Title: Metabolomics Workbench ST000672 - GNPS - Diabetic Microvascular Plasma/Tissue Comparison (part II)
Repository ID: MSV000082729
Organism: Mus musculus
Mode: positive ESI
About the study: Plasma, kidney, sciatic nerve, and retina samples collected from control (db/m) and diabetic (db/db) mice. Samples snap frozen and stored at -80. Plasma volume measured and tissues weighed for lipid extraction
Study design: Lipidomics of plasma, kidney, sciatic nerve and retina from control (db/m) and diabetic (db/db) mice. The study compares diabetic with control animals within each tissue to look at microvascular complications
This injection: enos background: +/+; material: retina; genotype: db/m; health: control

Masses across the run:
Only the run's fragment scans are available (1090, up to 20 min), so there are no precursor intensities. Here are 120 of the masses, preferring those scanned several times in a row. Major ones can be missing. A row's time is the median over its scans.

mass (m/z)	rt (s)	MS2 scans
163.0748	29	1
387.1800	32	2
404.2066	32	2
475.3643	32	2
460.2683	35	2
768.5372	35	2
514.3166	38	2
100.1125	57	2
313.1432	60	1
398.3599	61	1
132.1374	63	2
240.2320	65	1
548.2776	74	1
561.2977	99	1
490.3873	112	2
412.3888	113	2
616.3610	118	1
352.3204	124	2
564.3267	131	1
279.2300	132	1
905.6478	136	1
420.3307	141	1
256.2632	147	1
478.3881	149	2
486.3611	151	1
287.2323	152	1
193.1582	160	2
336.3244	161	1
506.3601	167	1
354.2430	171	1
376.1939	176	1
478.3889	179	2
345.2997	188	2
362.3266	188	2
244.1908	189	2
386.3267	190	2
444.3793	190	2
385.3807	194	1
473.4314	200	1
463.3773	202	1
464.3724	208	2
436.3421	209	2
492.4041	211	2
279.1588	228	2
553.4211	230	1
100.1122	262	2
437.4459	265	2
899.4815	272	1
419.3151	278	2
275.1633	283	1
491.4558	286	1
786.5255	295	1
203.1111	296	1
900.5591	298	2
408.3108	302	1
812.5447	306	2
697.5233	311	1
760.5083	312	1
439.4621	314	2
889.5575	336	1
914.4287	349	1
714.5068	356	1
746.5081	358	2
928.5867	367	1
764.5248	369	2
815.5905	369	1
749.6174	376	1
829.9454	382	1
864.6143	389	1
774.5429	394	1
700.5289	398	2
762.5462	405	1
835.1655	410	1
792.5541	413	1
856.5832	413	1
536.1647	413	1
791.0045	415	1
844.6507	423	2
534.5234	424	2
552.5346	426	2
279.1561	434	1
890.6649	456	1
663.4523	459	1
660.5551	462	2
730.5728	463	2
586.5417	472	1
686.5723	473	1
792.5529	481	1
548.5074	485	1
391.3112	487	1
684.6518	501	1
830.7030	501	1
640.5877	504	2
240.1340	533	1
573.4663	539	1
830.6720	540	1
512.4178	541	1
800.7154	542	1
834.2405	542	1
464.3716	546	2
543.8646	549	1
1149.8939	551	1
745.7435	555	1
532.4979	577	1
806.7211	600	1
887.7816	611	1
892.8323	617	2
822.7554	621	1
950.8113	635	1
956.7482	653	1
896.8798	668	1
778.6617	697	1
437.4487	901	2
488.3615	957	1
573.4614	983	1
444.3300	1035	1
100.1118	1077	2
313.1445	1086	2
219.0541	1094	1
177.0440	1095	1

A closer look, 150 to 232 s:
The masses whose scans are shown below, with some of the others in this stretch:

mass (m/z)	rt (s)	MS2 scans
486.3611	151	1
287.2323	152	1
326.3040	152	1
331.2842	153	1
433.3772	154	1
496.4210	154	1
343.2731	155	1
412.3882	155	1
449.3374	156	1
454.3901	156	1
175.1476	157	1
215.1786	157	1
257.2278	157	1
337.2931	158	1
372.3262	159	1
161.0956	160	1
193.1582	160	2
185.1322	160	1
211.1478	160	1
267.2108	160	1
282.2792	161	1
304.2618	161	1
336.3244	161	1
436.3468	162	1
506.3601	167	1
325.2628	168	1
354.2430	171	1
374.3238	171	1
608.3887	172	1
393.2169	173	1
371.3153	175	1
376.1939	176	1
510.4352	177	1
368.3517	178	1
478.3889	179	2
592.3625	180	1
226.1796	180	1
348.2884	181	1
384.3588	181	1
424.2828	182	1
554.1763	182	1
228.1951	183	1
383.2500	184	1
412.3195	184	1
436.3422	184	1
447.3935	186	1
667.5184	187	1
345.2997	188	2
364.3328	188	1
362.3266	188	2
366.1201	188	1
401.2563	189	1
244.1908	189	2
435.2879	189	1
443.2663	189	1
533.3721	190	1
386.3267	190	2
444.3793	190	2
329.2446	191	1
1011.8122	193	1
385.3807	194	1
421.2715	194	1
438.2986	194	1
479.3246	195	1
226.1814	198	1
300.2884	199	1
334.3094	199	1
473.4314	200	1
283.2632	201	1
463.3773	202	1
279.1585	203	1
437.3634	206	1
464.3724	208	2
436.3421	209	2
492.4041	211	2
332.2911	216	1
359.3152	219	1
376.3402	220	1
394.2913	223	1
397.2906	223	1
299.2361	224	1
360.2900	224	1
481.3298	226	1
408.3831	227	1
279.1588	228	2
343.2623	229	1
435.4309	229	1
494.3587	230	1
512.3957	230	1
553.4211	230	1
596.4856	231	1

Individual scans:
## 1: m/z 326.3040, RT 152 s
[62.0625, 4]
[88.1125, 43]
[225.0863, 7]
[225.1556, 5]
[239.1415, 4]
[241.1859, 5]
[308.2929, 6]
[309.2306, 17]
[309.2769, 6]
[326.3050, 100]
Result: Likely formula C20H39NO2 ([M+H]+, ion C20H40NO2+).

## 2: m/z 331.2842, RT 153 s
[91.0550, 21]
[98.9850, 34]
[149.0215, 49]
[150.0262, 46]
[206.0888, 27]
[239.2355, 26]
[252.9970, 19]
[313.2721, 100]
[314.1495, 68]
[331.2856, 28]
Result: Fragments: 313.2721 C19H37O3+, 91.0550 C7H7+. A weak lead: MG 16:0, C19H38O4, [M+H]+. Some main peaks are unassigned, so the spectrum may be mixed.

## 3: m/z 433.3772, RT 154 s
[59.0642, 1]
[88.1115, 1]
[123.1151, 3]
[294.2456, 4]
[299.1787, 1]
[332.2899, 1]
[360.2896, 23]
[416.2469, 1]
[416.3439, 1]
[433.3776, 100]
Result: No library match. Candidate ion formulas, none certain: C27H49N2O2+ 0.13.

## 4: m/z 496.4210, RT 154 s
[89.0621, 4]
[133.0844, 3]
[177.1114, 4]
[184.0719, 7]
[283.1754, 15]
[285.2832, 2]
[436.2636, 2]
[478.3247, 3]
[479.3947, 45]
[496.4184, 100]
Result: Likely formula C26H54O7 ([M+NH4]+, ion C26H58NO7+). This scan alone may not settle the call. Confidence 0.92.

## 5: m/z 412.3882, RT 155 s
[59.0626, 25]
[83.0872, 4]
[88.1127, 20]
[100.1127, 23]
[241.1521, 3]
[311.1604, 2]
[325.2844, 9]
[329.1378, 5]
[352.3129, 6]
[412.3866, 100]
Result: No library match. Formula: undetermined. Fragments with one fitting formula: 100.1127 C6H14N+, 88.1127 C5H14N+.

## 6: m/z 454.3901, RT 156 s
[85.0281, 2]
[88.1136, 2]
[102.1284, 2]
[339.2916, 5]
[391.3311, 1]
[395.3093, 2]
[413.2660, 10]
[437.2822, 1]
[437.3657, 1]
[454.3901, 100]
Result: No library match. Formula: undetermined. Mass differences fit NH3 to 437.3657. Fragments with one fitting formula: 102.1284 C6H16N+, 85.0281 C4H5O2+.

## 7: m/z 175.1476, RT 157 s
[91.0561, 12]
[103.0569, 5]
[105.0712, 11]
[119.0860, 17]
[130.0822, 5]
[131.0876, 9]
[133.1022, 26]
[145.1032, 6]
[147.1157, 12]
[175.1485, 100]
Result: Composition C13H19+; not identified further. This scan alone may not settle the call.

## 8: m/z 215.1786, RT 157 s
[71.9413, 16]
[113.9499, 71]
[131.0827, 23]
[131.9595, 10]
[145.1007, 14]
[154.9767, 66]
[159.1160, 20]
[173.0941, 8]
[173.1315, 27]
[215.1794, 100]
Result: Tentative composition C16H23+. This spectrum alone may not be enough to confirm it.

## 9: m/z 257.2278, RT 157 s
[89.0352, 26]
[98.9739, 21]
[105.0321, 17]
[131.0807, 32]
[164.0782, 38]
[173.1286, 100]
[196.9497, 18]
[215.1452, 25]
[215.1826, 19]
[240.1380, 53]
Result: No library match. Formula: undetermined.

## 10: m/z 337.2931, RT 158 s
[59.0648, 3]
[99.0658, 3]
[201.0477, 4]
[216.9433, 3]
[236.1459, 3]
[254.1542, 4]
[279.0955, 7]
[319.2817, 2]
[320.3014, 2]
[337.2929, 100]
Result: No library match. Formula: undetermined. Mass differences fit H2O to 319.2817. Fragments with one fitting formula: 99.0658 C3H7N4+.

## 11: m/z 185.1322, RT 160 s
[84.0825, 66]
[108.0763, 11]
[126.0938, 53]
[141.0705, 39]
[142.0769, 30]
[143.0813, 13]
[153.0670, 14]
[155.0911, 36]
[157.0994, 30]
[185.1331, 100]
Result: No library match. Formula: undetermined. Fragments with one fitting formula: 141.0705 C11H9+.

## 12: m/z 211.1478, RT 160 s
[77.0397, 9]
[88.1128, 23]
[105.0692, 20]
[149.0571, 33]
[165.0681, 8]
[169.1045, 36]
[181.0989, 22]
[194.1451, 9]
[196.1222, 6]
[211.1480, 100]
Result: Tentative composition C16H19+. This spectrum alone may not be enough to confirm it.

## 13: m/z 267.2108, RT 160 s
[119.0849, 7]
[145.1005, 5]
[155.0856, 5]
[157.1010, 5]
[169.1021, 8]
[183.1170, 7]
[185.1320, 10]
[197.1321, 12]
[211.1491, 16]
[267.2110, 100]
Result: Composition C20H27+; not identified further. Confidence 1.00.

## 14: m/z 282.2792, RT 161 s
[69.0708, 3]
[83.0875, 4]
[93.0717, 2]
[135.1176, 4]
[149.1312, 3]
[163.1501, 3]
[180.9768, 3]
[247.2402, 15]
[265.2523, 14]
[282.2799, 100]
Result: Peaks explained: 265.2523 C18H33O+, 135.1176 C10H15+. Composition C18H36NO+; not identified further.

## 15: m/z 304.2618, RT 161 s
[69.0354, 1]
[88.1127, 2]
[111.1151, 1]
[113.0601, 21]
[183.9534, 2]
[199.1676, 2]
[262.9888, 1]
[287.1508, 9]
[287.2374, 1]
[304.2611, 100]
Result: Composition C18H35NNaO+; not identified further. This ion alone may not settle the call.

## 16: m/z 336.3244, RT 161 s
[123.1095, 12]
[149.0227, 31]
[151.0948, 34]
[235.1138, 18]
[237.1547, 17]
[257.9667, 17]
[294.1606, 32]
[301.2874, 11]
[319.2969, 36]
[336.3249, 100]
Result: Tentative composition C22H42NO+. This scan alone may not settle the call.

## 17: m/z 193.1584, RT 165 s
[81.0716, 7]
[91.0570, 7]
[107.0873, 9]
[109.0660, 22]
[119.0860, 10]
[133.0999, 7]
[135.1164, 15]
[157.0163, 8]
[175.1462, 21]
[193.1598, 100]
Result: Composition C13H21O+; not identified further. This scan alone may not settle the call.

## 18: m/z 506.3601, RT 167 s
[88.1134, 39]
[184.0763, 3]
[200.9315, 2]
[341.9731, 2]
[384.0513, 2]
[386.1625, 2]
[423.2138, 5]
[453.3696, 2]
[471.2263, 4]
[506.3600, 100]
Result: Tentative composition C26H53NO6P+.

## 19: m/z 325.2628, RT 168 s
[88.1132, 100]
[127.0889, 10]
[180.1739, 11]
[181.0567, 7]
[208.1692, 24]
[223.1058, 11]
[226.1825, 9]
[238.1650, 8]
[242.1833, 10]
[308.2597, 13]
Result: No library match. Candidate ion formulas, none certain: C22H33N2+ 0.15. Fragments with one fitting formula: 88.1132 C5H14N+.

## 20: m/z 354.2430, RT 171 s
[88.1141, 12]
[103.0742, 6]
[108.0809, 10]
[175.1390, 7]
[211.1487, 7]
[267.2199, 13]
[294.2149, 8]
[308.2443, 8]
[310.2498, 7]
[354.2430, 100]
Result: Peaks explained: 211.1487 C16H19+, 108.0809 C7H10N+. Tentative composition C23H32NO2+.

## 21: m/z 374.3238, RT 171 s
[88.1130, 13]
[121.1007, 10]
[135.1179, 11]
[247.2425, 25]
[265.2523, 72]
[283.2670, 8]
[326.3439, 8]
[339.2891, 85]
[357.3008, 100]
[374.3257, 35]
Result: Peaks explained: 357.3008 C21H41O4+, 339.2891 C21H39O3+, 265.2523 C18H33O+. Likely the lipid MG 18:1 (C21H40O4, [M+NH4]+). Confidence 0.90.

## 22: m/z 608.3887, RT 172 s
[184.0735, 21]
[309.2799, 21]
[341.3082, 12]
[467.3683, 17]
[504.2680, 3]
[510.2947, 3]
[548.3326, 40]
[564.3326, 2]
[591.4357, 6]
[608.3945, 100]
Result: Tentative composition C30H59NO9P+. This scan alone may not settle the call. Confidence 0.80.

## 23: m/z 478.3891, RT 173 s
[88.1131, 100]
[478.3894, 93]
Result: Composition C29H52NO4+; not identified further. Confidence 0.97.

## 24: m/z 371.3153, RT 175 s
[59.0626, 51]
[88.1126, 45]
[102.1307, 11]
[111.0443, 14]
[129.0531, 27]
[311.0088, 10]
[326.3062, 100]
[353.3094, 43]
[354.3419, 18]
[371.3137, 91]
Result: Tentative composition C22H43O4+. This ion alone may not settle the call.

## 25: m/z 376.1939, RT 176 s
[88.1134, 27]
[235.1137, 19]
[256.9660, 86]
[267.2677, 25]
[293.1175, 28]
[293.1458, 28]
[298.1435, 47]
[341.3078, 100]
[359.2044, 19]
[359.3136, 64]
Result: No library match. Formula: undetermined.

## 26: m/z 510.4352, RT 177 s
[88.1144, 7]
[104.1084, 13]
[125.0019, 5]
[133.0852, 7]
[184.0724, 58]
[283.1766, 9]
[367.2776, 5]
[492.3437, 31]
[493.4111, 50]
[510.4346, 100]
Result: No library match. Formula: undetermined. Mass differences fit NH3 to 493.4111.

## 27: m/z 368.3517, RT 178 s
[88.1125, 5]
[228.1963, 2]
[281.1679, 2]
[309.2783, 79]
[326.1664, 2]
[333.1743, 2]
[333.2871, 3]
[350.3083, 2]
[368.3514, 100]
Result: Fragments: 309.2783 C20H37O2+, 88.1125 C5H14N+. Tentative composition C23H46NO2+. Confidence 0.50.

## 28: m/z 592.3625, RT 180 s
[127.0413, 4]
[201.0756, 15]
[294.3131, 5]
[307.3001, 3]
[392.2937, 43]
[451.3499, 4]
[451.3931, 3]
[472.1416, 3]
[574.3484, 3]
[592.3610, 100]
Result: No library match. Candidate ion formulas, none certain: C29H55NO9P+ 0.65. Top candidate: [M+H]+ of C29H54NO9P. If C29H55NO9P+: fragment formulas: 574.3484 C29H53NO8P+, 201.0756 C9H13O5+.

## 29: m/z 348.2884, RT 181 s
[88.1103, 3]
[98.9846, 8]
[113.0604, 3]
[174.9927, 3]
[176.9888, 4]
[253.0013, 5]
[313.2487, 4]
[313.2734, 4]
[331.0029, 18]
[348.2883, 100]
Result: Composition C20H39NNaO2+; not identified further. This ion alone may not settle the call.

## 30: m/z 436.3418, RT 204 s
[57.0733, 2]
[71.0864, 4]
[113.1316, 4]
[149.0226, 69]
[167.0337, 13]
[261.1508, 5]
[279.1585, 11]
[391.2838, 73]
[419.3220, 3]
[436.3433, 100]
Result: Fragment formulas: 391.2838 C24H39O4+, 279.1585 C16H23O4+, 167.0337 C8H7O4+, 149.0226 C8H5O3+, 113.1316 C8H17+, 71.0864 C5H11+. Likely formula C26H42O4 ([M+NH4]+, ion C26H46NO4+). Confidence 0.94.

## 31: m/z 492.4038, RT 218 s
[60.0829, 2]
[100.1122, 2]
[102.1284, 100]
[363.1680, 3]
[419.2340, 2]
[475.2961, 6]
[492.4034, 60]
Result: Tentative composition C30H54NO4+. This scan alone may not settle the call. Confidence 0.77.

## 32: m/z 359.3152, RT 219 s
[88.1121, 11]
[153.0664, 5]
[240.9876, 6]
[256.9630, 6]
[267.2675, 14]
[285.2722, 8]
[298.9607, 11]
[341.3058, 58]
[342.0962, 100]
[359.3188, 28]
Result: Peaks explained: 341.3058 C21H41O3+, 267.2675 C18H35O+. Composition C21H43O4+; not identified further.

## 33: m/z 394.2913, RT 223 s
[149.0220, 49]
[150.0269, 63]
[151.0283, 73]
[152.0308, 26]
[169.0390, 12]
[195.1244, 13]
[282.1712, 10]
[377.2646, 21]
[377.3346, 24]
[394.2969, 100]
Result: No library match. Formula: undetermined. Mass differences fit NH3 to 377.2646.

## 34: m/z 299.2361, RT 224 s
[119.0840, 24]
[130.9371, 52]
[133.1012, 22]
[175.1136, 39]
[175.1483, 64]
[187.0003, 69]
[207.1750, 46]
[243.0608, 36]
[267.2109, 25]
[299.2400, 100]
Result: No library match. Formula: undetermined. Mass differences fit CH4O to 267.2109. Fragments with one fitting formula: 133.1012 C10H13+.

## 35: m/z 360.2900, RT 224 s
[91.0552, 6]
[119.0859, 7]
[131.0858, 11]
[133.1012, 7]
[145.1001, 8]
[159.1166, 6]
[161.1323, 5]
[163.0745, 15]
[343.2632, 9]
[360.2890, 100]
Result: Assigned product ions: 343.2632 C23H35O2+, 163.0745 C10H11O2+, 131.0858 C10H11+, 119.0859 C9H11+. Composition C23H38NO2+; not identified further. Confidence 0.97.

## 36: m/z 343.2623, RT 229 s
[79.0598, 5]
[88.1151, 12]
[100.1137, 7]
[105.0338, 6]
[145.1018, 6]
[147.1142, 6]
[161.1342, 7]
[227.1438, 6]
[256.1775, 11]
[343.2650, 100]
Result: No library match. Formula: undetermined. Fragments with one fitting formula: 145.1018 C11H13+.

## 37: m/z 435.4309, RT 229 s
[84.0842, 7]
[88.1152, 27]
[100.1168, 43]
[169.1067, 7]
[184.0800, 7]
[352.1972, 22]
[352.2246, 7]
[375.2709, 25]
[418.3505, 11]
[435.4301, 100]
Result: Tentative composition C28H55N2O+. This scan alone may not settle the call.

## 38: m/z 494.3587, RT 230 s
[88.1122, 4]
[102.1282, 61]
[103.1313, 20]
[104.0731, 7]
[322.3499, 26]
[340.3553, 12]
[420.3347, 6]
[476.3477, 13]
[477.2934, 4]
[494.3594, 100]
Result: Likely the lipid LPE O-20:1 (C25H52NO6P, [M+H]+). This scan alone may not settle the call. Confidence 0.77.

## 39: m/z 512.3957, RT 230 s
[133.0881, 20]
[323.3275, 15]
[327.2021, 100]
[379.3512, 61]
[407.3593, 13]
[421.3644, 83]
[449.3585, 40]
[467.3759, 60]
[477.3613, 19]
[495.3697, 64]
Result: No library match. Formula: undetermined. Mass differences fit NH3 to 495.3697, H2O + NH3 to 477.3613, CH3NO to 467.3759.

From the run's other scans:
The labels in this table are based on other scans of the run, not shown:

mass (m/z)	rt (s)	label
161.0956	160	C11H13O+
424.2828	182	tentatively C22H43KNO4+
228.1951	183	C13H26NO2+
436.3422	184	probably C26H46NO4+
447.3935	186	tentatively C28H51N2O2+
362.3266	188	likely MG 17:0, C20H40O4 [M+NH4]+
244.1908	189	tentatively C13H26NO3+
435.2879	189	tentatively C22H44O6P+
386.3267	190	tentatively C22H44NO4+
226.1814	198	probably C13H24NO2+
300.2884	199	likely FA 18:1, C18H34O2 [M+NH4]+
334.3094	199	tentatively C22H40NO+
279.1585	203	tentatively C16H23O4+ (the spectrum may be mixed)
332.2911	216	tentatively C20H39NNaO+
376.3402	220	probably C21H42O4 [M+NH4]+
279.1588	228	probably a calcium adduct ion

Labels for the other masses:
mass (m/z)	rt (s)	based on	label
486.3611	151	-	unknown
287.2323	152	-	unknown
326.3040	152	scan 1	probably C20H39NO2 [M+H]+
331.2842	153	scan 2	tentatively MG 16:0, C19H38O4 [M+H]+ (the spectrum may be mixed)
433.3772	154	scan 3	unknown
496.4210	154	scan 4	probably C26H54O7 [M+NH4]+
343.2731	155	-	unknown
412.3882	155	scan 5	unknown
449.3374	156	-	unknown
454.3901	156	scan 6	unknown
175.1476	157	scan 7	probably C13H19+
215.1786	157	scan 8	tentatively C16H23+
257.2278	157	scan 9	unknown
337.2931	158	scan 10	unknown
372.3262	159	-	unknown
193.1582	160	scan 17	probably C13H21O+
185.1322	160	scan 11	unknown
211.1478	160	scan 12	tentatively C16H19+
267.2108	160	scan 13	C20H27+
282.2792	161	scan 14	probably C18H36NO+
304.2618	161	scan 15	probably C18H35NNaO+
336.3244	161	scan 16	tentatively C22H42NO+
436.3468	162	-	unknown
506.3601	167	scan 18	tentatively C26H53NO6P+
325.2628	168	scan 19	unknown
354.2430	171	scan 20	tentatively C23H32NO2+
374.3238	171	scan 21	likely MG 18:1, C21H40O4 [M+NH4]+
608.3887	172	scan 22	tentatively C30H59NO9P+
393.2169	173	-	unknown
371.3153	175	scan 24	tentatively C22H43O4+
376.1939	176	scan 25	unknown
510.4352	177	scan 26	unknown
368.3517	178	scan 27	tentatively C23H46NO2+
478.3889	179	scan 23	C29H52NO4+
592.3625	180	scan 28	unknown
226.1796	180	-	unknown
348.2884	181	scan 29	probably C20H39NNaO2+
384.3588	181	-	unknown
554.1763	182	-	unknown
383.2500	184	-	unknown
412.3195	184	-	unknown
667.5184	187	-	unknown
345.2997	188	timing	probably [M+H]+ of the molecule that gives 362.3266 (likely MG 17:0)
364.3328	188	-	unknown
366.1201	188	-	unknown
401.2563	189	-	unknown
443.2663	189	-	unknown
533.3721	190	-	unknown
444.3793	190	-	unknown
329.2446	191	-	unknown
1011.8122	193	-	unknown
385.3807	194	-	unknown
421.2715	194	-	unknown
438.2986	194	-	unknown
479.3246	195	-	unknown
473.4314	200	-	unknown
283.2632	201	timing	probably [M+H]+ of the molecule that gives 300.2884 (likely FA 18:1)
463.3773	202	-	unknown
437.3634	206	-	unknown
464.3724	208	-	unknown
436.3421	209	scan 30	probably C26H42O4 [M+NH4]+
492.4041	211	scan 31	tentatively C30H54NO4+
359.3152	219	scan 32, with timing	probably [M+H]+ of the molecule that gives 376.3402 (C21H42O4)
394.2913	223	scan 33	unknown
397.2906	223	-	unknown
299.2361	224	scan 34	unknown
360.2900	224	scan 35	C23H38NO2+
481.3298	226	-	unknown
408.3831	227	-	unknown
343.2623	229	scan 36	unknown
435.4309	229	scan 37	tentatively C28H55N2O+
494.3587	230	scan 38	likely LPE O-20:1, C25H52NO6P [M+H]+
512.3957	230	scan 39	unknown
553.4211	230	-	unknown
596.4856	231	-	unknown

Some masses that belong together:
- At 188 s, 2 masses probably come from one molecule, likely MG 17:0 (C20H40O4): 362.3266 [M+NH4]+ and 345.2997 [M+H]+.
- At 199 s, 2 masses probably come from one molecule, likely FA 18:1 (C18H34O2): 300.2884 [M+NH4]+ and 283.2632 [M+H]+.
- At 220 s, 2 masses probably come from one molecule, C21H42O4: 376.3402 [M+NH4]+ and 359.3152 [M+H]+.